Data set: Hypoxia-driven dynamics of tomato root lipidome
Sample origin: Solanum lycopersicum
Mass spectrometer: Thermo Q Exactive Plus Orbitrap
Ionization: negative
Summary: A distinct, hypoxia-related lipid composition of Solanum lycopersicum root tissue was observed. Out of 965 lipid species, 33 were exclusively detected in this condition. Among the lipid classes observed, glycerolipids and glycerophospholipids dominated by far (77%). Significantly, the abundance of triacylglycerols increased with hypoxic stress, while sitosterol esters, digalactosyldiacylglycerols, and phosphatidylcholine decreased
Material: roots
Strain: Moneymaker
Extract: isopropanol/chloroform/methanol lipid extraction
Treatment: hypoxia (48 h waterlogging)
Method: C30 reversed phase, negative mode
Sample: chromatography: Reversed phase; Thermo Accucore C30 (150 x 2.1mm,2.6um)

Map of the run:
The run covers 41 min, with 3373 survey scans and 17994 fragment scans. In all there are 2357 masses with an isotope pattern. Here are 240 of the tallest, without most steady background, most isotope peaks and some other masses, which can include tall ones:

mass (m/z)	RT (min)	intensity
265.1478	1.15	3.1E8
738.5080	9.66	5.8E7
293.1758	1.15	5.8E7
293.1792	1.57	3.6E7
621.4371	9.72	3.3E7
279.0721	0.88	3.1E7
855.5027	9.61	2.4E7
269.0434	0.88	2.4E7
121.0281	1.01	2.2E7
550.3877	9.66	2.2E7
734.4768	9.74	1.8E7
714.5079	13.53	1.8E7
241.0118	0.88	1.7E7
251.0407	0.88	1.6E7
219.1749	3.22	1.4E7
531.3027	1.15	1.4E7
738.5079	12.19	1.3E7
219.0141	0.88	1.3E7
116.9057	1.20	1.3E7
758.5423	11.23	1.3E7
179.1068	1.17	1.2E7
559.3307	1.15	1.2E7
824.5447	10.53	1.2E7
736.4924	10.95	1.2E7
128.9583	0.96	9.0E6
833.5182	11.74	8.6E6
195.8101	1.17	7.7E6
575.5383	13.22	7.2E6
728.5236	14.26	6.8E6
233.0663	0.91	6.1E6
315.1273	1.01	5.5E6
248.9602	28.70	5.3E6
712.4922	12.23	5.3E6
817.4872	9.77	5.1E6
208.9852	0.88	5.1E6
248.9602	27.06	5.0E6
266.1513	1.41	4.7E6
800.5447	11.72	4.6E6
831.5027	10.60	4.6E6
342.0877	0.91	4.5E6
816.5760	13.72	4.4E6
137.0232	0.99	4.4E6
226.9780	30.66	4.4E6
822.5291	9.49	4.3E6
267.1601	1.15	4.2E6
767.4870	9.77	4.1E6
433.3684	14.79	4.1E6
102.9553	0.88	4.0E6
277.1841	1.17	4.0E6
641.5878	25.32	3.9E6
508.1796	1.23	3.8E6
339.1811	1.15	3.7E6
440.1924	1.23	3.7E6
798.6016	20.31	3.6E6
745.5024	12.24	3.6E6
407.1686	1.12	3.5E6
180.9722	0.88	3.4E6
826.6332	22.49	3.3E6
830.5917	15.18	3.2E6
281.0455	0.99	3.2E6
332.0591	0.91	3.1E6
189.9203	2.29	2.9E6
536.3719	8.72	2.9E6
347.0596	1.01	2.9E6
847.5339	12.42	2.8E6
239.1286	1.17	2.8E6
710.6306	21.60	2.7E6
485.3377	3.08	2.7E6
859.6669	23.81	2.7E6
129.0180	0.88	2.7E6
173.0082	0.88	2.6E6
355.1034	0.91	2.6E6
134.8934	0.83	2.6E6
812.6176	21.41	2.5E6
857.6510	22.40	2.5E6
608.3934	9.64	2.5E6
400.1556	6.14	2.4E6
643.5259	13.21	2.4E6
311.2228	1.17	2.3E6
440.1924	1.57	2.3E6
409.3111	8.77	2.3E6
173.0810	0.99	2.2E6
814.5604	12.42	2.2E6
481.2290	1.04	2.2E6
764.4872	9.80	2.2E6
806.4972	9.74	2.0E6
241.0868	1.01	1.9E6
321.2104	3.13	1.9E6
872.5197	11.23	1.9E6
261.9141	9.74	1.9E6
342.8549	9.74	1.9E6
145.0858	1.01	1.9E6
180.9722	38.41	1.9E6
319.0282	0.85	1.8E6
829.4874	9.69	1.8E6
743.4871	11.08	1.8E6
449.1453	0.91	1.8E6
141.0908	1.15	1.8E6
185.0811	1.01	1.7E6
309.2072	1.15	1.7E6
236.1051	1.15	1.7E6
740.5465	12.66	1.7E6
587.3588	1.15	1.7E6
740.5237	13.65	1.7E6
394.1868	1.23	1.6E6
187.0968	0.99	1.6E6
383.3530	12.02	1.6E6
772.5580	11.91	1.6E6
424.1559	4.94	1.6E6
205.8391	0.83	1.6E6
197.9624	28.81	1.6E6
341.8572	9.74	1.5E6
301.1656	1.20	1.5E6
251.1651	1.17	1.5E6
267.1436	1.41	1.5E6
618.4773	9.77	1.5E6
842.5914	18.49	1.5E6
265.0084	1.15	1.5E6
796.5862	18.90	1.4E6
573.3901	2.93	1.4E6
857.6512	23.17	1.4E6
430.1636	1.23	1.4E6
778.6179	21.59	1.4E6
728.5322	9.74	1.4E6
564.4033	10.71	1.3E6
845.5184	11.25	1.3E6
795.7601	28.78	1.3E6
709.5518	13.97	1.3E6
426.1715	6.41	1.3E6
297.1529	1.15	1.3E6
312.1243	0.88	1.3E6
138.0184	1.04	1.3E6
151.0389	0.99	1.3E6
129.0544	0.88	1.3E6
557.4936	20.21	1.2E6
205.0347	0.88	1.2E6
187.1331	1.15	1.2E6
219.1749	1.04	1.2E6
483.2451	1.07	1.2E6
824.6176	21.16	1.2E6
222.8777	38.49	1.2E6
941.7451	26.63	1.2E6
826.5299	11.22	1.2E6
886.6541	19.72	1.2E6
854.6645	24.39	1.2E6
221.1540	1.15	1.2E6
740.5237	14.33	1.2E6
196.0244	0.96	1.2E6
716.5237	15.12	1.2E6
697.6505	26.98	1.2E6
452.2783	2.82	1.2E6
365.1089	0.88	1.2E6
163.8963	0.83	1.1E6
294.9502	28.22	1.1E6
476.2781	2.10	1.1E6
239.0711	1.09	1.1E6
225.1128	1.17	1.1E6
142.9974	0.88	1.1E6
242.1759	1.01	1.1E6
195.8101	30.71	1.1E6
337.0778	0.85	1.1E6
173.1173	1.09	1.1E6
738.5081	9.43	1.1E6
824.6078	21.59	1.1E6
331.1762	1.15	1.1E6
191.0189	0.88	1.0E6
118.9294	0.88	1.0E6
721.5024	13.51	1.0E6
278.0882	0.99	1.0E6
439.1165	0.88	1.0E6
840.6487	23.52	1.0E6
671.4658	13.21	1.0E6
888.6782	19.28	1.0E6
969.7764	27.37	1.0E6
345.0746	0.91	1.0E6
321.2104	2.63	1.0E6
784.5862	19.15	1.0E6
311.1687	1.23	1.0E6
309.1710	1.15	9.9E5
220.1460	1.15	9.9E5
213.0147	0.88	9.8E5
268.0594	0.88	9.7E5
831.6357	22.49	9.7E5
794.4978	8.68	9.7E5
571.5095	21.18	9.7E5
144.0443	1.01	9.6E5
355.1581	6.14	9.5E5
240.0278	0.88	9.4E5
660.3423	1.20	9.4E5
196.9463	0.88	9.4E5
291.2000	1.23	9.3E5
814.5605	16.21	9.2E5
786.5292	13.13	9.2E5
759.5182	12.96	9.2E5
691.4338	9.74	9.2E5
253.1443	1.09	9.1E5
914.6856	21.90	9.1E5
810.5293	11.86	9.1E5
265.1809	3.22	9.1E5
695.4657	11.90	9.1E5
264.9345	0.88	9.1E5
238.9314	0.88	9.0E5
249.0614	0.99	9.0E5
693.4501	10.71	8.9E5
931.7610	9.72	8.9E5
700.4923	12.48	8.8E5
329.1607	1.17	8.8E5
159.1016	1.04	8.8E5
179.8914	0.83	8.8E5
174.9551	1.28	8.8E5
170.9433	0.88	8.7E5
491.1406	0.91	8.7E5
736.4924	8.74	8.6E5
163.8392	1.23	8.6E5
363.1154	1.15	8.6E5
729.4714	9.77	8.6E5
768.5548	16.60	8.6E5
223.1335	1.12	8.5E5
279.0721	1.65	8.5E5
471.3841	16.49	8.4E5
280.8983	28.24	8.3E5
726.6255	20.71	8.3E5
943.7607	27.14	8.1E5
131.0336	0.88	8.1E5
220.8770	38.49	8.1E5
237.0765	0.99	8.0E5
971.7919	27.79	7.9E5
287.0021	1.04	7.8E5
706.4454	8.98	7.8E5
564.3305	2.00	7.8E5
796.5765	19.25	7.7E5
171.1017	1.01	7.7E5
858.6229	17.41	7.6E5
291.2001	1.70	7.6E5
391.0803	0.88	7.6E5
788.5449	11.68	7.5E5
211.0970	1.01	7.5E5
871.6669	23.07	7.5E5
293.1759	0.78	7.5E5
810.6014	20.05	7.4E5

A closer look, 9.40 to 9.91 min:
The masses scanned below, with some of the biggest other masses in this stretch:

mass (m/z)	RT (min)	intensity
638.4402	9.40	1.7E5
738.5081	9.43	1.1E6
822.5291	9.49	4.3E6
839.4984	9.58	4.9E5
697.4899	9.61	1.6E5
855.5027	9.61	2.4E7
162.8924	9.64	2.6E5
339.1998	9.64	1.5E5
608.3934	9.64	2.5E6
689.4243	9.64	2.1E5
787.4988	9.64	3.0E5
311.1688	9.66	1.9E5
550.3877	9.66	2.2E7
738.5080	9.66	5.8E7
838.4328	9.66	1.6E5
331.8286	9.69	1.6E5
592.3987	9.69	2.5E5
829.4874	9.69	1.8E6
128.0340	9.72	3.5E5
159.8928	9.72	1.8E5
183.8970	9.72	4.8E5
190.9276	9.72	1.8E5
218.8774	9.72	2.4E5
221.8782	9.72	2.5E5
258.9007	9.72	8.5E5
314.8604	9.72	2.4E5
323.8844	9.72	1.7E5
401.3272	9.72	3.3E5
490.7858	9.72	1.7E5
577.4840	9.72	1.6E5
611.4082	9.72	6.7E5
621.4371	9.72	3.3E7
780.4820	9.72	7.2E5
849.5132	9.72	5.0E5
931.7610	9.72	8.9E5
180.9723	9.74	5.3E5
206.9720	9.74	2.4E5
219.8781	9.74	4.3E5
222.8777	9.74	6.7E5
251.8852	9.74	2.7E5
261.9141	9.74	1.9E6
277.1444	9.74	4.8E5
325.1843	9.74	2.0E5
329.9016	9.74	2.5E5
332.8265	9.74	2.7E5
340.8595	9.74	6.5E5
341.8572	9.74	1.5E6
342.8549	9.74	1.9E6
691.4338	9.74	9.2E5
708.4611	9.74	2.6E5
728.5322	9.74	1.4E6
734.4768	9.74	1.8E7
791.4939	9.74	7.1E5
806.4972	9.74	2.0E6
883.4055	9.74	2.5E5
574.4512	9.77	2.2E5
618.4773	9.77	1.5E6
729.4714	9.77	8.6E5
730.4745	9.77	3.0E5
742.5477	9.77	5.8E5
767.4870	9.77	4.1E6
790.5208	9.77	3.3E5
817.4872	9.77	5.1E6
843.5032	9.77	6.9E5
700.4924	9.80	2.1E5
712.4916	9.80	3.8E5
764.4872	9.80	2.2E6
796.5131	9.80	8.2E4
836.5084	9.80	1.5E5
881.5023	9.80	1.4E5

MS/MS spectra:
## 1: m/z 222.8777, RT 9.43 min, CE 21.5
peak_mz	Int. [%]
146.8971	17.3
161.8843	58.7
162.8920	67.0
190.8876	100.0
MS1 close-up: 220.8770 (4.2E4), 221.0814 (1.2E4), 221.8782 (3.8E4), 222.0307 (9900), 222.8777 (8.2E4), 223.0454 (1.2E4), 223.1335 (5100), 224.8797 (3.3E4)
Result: Reads as inorganic or metal-containing ion. (p = 0.80)

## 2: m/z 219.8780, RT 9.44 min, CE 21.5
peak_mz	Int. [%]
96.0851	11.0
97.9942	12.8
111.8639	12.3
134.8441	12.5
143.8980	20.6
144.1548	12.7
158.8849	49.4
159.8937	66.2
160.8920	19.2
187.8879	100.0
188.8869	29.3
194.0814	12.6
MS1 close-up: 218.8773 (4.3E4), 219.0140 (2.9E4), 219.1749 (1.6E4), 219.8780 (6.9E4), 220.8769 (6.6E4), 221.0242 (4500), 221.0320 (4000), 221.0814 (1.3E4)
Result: Reads as inorganic or metal-containing ion. (p = 0.80)

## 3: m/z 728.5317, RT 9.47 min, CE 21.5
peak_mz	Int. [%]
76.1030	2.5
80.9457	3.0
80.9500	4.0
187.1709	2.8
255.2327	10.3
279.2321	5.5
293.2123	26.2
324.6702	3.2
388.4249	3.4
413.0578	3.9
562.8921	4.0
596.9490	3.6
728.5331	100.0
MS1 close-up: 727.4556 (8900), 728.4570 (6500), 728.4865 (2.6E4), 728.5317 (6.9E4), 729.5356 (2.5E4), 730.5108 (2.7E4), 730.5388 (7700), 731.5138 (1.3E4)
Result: Ion C40H74NO10-, likely [M-H]- of C40H75NO10; structure open. This scan alone may not settle the call. (p = 0.74).
Annotated peaks:
- 187.1709 C11H23O2-
- 255.2327 C16H31O2-
- 279.2321 C18H31O2-
- 293.2123 C18H29O3-
- 728.5331 C40H74NO10- precursor
Possible structures for C40H75NO10 [M-H]- (probability):
- CCCCCCC=CCCCCCCCCCC(O)C(COC1OC(C(=O)O)C(O)C(O)C1O)NC(=O)C(O)CCCCCCCCCCCC 0.29
- CCCCCC=CCCCCCCCCCC(O)C(COC1OC(C(=O)O)C(O)C(O)C1O)NC(=O)C(O)CCCCCCCCCCCCC 0.06
- other 0.65

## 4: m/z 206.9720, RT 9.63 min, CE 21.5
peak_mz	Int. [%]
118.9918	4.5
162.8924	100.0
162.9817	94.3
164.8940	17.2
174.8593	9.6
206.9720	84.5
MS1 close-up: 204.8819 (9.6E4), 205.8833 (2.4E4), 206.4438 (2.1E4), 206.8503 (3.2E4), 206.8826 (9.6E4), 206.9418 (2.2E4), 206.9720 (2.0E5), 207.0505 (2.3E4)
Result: Reads as inorganic or metal-containing ion. (p = 0.80)

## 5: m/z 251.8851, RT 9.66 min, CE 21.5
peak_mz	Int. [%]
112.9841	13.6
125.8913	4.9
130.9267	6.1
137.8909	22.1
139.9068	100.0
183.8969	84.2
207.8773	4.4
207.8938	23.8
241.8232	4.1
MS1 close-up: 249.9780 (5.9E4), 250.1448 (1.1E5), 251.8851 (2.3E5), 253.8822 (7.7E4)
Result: Reads as inorganic or metal-containing ion. (p = 0.80)

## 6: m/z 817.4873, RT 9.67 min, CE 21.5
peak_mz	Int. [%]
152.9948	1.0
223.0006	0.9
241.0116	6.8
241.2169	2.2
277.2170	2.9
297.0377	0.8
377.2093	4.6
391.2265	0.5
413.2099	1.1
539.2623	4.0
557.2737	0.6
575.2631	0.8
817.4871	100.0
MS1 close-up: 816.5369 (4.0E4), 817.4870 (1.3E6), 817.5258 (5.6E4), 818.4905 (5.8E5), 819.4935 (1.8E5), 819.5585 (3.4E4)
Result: The fragments point to phosphatidylinositol: PI 15:0_18:3, C42H75O13P, [M-H]-.
Annotated peaks:
- 152.9948 C3H6O5P-
- 223.0006 C6H8O7P-
- 241.0116 C6H10O8P-
- 241.2169 C15H29O2-
- 277.2170 C18H29O2-
- 297.0377 C9H14O9P-
- 377.2093 C18H34O6P-
- 391.2265 C26H31O3-
- 413.2099 C21H34O6P-
- 539.2623 C24H44O11P-
- 557.2737 C24H46O12P-
- 575.2631 C27H44O11P-
- 817.4871 C42H74O13P- precursor

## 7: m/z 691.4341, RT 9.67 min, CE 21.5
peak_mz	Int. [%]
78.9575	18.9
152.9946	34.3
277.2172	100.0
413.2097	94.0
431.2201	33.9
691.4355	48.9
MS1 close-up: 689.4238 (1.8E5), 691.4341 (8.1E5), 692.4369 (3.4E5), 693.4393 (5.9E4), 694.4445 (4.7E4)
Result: Level 3: PA 18:3_18:3 | C39H65O8P | [M-H]-.
Annotated peaks:
- 277.2172 C18H29O2-
- 413.2097 C21H34O6P-
- 431.2201 C21H36O7P-
- 691.4355 C39H64O8P- precursor

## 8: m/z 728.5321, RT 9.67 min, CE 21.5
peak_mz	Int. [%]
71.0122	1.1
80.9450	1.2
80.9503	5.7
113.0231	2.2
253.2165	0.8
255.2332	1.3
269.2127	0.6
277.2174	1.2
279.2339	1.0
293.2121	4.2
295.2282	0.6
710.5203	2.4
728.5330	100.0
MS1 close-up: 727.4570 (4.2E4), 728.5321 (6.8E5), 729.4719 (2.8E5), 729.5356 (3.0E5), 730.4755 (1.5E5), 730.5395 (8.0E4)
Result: Best ion formula, uncertain: C40H74NO10-.

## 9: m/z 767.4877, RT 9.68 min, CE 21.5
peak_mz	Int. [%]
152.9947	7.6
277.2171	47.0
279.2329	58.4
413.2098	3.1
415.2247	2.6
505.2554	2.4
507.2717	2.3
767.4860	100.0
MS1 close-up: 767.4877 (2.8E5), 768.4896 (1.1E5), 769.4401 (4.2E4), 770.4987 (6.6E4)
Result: PG 18:2_18:3, C42H73O10P, [M-H]-; phosphatidylglycerol (or its isomer BMP) by its class-specific fragments.
Annotated peaks:
- 277.2171 C18H29O2-
- 279.2329 C18H31O2-
- 413.2098 C21H34O6P-
- 415.2247 C21H36O6P-
- 505.2554 C24H42O9P-
- 507.2717 C24H44O9P-
- 767.4860 C42H72O10P- precursor

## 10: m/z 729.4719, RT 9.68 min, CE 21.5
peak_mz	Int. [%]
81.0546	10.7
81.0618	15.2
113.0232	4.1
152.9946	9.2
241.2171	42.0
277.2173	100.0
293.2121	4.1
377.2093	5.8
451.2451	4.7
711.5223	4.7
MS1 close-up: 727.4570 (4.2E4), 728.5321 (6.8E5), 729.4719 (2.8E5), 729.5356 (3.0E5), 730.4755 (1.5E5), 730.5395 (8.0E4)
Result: Ion C39H70O10P-, likely [M-H]- of C39H71O10P; structure open. (p = 0.96). Likely class: Glycerophospholipids.
Annotated peaks:
- 241.2171 C15H29O2-
- 277.2173 C18H29O2-
- 293.2121 C18H29O3-
- 377.2093 C18H34O6P-
- 451.2451 C21H40O8P-

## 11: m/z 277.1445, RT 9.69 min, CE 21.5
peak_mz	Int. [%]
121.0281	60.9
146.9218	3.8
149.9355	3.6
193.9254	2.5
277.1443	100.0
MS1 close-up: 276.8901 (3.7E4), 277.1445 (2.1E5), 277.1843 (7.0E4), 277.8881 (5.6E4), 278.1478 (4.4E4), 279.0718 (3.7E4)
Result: Best ion formula, uncertain: C16H21O4-. This scan alone may not settle the call.

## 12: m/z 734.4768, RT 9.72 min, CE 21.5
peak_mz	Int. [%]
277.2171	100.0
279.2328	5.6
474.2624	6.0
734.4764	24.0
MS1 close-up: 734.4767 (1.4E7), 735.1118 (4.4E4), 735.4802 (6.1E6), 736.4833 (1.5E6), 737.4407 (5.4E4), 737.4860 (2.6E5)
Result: [M-H]- of PE 18:3_18:3, C41H70NO8P (rule-based lipid annotation).
Annotated peaks:
- 277.2171 C18H29O2-
- 279.2328 C18H31O2-
- 474.2624 C23H41NO7P-
- 734.4764 C41H69NO8P- precursor

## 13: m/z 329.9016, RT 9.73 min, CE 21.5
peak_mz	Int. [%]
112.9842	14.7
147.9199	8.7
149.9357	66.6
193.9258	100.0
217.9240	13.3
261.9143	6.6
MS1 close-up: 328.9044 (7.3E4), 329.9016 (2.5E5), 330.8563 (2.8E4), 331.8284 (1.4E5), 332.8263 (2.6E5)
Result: Reads as inorganic or metal-containing ion. (p = 0.80)

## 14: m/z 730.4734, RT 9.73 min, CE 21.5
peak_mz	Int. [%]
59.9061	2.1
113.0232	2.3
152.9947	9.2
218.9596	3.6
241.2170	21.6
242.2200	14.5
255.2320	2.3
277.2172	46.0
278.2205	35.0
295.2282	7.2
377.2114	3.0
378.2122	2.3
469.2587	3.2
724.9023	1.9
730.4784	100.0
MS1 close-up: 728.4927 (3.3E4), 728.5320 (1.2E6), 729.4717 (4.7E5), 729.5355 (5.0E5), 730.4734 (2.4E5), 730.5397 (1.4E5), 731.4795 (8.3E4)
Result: Best ion formula, uncertain: C39H70O10P-.

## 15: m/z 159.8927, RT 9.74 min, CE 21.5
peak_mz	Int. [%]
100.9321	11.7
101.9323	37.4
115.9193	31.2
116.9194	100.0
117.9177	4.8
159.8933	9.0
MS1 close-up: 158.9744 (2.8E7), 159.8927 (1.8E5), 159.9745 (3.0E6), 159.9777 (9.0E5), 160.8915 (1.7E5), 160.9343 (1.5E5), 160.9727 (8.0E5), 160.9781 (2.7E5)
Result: Reads as inorganic or metal-containing ion. (p = 0.80) The spectrum may be mixed.

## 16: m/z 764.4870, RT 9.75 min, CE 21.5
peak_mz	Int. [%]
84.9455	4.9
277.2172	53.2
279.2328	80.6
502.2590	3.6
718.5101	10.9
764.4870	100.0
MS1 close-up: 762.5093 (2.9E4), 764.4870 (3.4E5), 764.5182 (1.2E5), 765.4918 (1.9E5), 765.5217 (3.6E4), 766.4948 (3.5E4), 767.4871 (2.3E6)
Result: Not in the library, but it fragments like *OCC(COP(=O)(O)OC)O* with * = 2 chains, 36:5 in total offset by +57.0215 = +C2H3NO. 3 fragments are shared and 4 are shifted. So [M-H]- of C42H72NO9P. The formula is firmer than the structure.
Annotated peaks:
- 277.2172 C18H29O2-
- 279.2328 C18H31O2-
- 764.4870 C42H71NO9P- precursor

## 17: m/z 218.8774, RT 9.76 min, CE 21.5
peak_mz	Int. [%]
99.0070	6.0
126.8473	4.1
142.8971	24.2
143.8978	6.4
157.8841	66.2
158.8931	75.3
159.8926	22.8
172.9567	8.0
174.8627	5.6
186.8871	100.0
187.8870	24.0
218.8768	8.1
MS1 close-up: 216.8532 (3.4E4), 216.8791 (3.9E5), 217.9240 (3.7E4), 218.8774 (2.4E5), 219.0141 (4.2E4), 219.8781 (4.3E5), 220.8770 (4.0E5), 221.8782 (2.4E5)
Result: Reads as inorganic or metal-containing ion. (p = 0.80)

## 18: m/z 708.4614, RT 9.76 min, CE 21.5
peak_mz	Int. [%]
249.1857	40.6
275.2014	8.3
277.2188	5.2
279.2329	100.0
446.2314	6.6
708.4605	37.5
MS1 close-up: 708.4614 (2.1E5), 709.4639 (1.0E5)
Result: phosphatidylethanolamine; PE 16:3_18:2; C39H68NO8P; [M-H]-. Double-bond positions are not determined.
Annotated peaks:
- 249.1857 C16H25O2-
- 275.2014 C18H27O2-
- 279.2329 C18H31O2-
- 446.2314 C21H37NO7P-
- 708.4605 C39H67NO8P- precursor

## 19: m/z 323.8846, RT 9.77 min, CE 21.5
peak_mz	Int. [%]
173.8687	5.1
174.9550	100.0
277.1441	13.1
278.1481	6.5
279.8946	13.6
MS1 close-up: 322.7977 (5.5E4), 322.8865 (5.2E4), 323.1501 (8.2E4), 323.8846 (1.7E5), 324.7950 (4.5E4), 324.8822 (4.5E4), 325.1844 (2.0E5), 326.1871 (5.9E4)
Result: Reads as inorganic or metal-containing ion. (p = 0.65)

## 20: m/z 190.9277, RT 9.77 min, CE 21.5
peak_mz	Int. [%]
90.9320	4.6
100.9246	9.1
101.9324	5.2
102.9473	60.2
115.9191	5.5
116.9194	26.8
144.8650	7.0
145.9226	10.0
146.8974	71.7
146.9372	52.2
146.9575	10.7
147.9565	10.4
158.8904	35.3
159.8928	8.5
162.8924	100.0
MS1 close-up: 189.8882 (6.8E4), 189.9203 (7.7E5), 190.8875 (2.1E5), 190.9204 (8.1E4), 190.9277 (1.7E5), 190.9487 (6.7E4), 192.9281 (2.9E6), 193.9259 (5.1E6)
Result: Reads as inorganic or metal-containing ion. (p = 0.80) The spectrum may be mixed.

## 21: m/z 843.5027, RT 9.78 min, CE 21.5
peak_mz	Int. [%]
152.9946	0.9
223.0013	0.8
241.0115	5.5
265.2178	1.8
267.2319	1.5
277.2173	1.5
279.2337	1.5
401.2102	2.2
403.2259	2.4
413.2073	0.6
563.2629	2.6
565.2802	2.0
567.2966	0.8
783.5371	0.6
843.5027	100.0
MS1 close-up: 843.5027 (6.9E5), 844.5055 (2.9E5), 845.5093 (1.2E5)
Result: Level 3: PI 35:4 | C44H77O13P | [M-H]-.
Annotated peaks:
- 223.0013 C6H8O7P-
- 241.0115 C6H10O8P-
- 265.2178 C17H29O2-
- 267.2319 C17H31O2-
- 277.2173 C18H29O2-
- 279.2337 C18H31O2-
- 401.2102 C20H34O6P-
- 403.2259 C20H36O6P-
- 563.2629 C26H44O11P-
- 843.5027 C44H76O13P- precursor

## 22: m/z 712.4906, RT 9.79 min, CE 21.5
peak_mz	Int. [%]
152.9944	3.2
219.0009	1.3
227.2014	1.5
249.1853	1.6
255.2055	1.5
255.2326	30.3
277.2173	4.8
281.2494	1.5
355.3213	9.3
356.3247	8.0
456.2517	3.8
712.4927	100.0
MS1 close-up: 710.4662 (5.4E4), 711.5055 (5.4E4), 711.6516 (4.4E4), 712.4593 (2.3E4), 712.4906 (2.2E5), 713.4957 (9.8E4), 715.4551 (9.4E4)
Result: [M-H]- of PE 34:3, C39H72NO8P. (p = 0.92).
Annotated peaks:
- 227.2014 C14H27O2-
- 249.1853 C16H25O2-
- 255.2326 C16H31O2-
- 277.2173 C18H29O2-
- 355.3213 C22H43O3-
- 456.2517 C23H39NO6P-
- 712.4927 C39H71NO8P- precursor

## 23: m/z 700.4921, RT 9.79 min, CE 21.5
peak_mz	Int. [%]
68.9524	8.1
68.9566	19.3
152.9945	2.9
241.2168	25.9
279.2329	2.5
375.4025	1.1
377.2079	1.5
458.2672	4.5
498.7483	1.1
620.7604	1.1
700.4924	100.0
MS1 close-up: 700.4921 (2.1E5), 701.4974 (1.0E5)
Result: [M-H]- of C38H72NO8P: LPE-N (FA)33:2|LPE-N (FA 15:0)18:2, CCCCCC=CCC=CCCCCCCCC(=O)OCC(O)COP(=O)(O)OCCNC(=O)CCCCCCCCCCCCCC, or an isomer much like it. (p = 0.93). Likely class: Glycerophospholipids.
Annotated peaks:
- 241.2168 C15H29O2-
- 279.2329 C18H31O2-
- 458.2672 C23H41NO6P-
- 700.4924 C38H71NO8P- precursor

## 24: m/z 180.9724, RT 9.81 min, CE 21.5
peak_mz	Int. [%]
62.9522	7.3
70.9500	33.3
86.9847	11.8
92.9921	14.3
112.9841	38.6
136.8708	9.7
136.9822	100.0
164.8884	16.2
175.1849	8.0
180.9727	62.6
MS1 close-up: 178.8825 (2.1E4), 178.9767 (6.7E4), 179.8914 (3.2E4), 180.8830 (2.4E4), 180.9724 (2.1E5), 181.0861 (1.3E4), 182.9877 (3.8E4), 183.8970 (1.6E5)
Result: Reads as inorganic or metal-containing ion. (p = 0.80)

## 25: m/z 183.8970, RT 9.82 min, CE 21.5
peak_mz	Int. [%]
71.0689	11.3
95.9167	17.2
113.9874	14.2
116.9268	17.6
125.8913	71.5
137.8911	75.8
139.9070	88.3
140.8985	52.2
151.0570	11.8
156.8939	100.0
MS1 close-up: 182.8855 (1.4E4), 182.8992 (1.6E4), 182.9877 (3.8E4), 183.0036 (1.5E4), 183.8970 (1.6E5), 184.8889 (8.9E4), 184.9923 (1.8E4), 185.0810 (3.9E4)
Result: Reads as inorganic or metal-containing ion. (p = 0.80)

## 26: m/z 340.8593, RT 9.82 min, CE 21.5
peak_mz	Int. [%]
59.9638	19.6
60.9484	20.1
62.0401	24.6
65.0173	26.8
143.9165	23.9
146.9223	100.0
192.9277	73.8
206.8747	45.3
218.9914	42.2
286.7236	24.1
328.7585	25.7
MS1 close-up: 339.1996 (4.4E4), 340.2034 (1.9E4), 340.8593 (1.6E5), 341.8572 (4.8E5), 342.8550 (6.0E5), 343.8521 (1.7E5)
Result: Reads as inorganic or metal-containing ion. (p = 0.65)

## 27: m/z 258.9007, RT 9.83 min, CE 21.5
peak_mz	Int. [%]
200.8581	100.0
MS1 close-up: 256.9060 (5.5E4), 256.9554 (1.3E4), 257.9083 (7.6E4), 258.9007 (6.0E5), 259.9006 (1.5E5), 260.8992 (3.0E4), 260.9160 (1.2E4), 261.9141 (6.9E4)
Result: Reads as inorganic or metal-containing ion. This scan alone may not settle the call. (p = 0.78)

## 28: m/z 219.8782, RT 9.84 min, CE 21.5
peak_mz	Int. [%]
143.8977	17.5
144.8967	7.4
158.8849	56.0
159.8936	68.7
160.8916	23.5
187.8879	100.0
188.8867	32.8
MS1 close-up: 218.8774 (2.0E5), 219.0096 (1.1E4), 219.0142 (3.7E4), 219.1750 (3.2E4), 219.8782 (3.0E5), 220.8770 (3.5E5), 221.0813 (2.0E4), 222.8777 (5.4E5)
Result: Reads as inorganic or metal-containing ion. (p = 0.80)

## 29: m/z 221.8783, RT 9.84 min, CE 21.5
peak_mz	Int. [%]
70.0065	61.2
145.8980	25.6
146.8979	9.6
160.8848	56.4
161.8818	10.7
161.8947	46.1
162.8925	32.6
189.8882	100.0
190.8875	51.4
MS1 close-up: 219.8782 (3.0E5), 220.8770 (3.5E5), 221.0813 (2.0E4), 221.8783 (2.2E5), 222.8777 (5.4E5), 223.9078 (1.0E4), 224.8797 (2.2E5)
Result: Reads as inorganic or metal-containing ion. (p = 0.80)

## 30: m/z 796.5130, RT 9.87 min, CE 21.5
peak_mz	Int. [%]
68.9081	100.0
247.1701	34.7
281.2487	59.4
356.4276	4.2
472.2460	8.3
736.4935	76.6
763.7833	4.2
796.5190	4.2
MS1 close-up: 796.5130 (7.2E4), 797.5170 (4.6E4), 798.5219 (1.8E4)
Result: Fragments are those of a phosphatidylcholine. Mass fits PC 16:4_18:1, C42H74NO8P, as [M+HCOO]-. Chain lengths come from the fragments; sn-positions and double-bond positions are open.
Annotated peaks:
- 247.1701 C16H23O2-
- 281.2487 C18H33O2-
- 472.2460 C23H39NO7P-
- 736.4935 C41H71NO8P-
- 796.5190 C43H75NO10P- precursor

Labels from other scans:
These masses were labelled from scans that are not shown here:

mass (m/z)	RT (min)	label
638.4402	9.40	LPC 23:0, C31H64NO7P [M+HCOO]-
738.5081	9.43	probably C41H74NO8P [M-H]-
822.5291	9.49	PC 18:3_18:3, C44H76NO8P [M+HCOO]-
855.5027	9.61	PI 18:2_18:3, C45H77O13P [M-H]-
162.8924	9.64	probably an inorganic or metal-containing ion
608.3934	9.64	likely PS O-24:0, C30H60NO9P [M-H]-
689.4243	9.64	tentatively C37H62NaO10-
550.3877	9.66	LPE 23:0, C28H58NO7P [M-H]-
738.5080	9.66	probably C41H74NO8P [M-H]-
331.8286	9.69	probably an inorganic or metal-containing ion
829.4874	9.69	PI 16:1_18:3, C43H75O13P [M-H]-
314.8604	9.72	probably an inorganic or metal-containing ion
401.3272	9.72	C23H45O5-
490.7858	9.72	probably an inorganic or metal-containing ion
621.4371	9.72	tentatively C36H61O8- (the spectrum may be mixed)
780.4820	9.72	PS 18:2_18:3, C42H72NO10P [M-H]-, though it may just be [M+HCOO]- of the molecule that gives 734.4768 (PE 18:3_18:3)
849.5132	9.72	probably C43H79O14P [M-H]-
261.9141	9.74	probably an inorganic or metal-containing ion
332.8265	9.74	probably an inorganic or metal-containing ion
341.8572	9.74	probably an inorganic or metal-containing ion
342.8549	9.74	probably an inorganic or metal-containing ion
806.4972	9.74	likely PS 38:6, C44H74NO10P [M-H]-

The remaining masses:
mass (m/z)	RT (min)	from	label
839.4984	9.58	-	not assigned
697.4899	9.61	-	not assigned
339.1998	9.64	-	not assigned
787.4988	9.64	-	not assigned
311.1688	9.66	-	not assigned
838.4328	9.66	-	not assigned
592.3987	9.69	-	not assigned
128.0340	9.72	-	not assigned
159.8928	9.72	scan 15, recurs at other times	probably an inorganic or metal-containing ion (perhaps background, or a peak's tail)
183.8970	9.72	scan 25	probably an inorganic or metal-containing ion
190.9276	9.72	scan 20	probably an inorganic or metal-containing ion
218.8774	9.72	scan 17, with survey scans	probably an isotope peak of 216.8790
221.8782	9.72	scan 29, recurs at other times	probably an inorganic or metal-containing ion (perhaps background, or a peak's tail)
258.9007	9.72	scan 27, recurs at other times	probably an inorganic or metal-containing ion (perhaps background, or a peak's tail)
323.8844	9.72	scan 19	probably an inorganic or metal-containing ion
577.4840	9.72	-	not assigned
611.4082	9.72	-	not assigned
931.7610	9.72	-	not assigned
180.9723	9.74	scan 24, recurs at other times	probably an inorganic or metal-containing ion (perhaps background, or a peak's tail)
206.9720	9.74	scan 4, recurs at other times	probably an inorganic or metal-containing ion (perhaps background, or a peak's tail)
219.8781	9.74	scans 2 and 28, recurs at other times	probably an inorganic or metal-containing ion (perhaps background, or a peak's tail)
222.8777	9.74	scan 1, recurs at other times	probably an inorganic or metal-containing ion (perhaps background, or a peak's tail)
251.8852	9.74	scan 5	probably an inorganic or metal-containing ion
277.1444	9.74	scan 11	tentatively C16H21O4-
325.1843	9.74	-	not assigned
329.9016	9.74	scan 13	probably an inorganic or metal-containing ion
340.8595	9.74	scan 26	probably an inorganic or metal-containing ion
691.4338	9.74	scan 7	PA 18:3_18:3, C39H65O8P [M-H]-
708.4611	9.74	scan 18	PE 16:3_18:2, C39H68NO8P [M-H]-
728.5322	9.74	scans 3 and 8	probably C40H75NO10 [M-H]-
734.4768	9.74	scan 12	PE 18:3_18:3, C41H70NO8P [M-H]-
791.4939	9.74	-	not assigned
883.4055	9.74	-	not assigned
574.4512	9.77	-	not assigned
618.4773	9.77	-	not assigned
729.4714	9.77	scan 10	probably C39H71O10P [M-H]-
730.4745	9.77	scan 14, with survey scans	probably an isotope peak of 729.4714
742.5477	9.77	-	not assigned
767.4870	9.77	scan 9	PG 18:2_18:3 or its isomer BMP, C42H73O10P [M-H]-
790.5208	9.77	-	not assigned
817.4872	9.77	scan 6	PI 15:0_18:3, C42H75O13P [M-H]-
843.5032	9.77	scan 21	PI 35:4, C44H77O13P [M-H]-
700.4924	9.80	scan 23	LPE-N (FA)33:2|LPE-N (FA 15:0)18:2 or an isomer, C38H72NO8P [M-H]-
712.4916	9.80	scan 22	PE 34:3, C39H72NO8P [M-H]-
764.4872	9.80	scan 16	probably C42H72NO9P [M-H]-
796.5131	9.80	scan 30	PC 16:4_18:1, C42H74NO8P [M+HCOO]-
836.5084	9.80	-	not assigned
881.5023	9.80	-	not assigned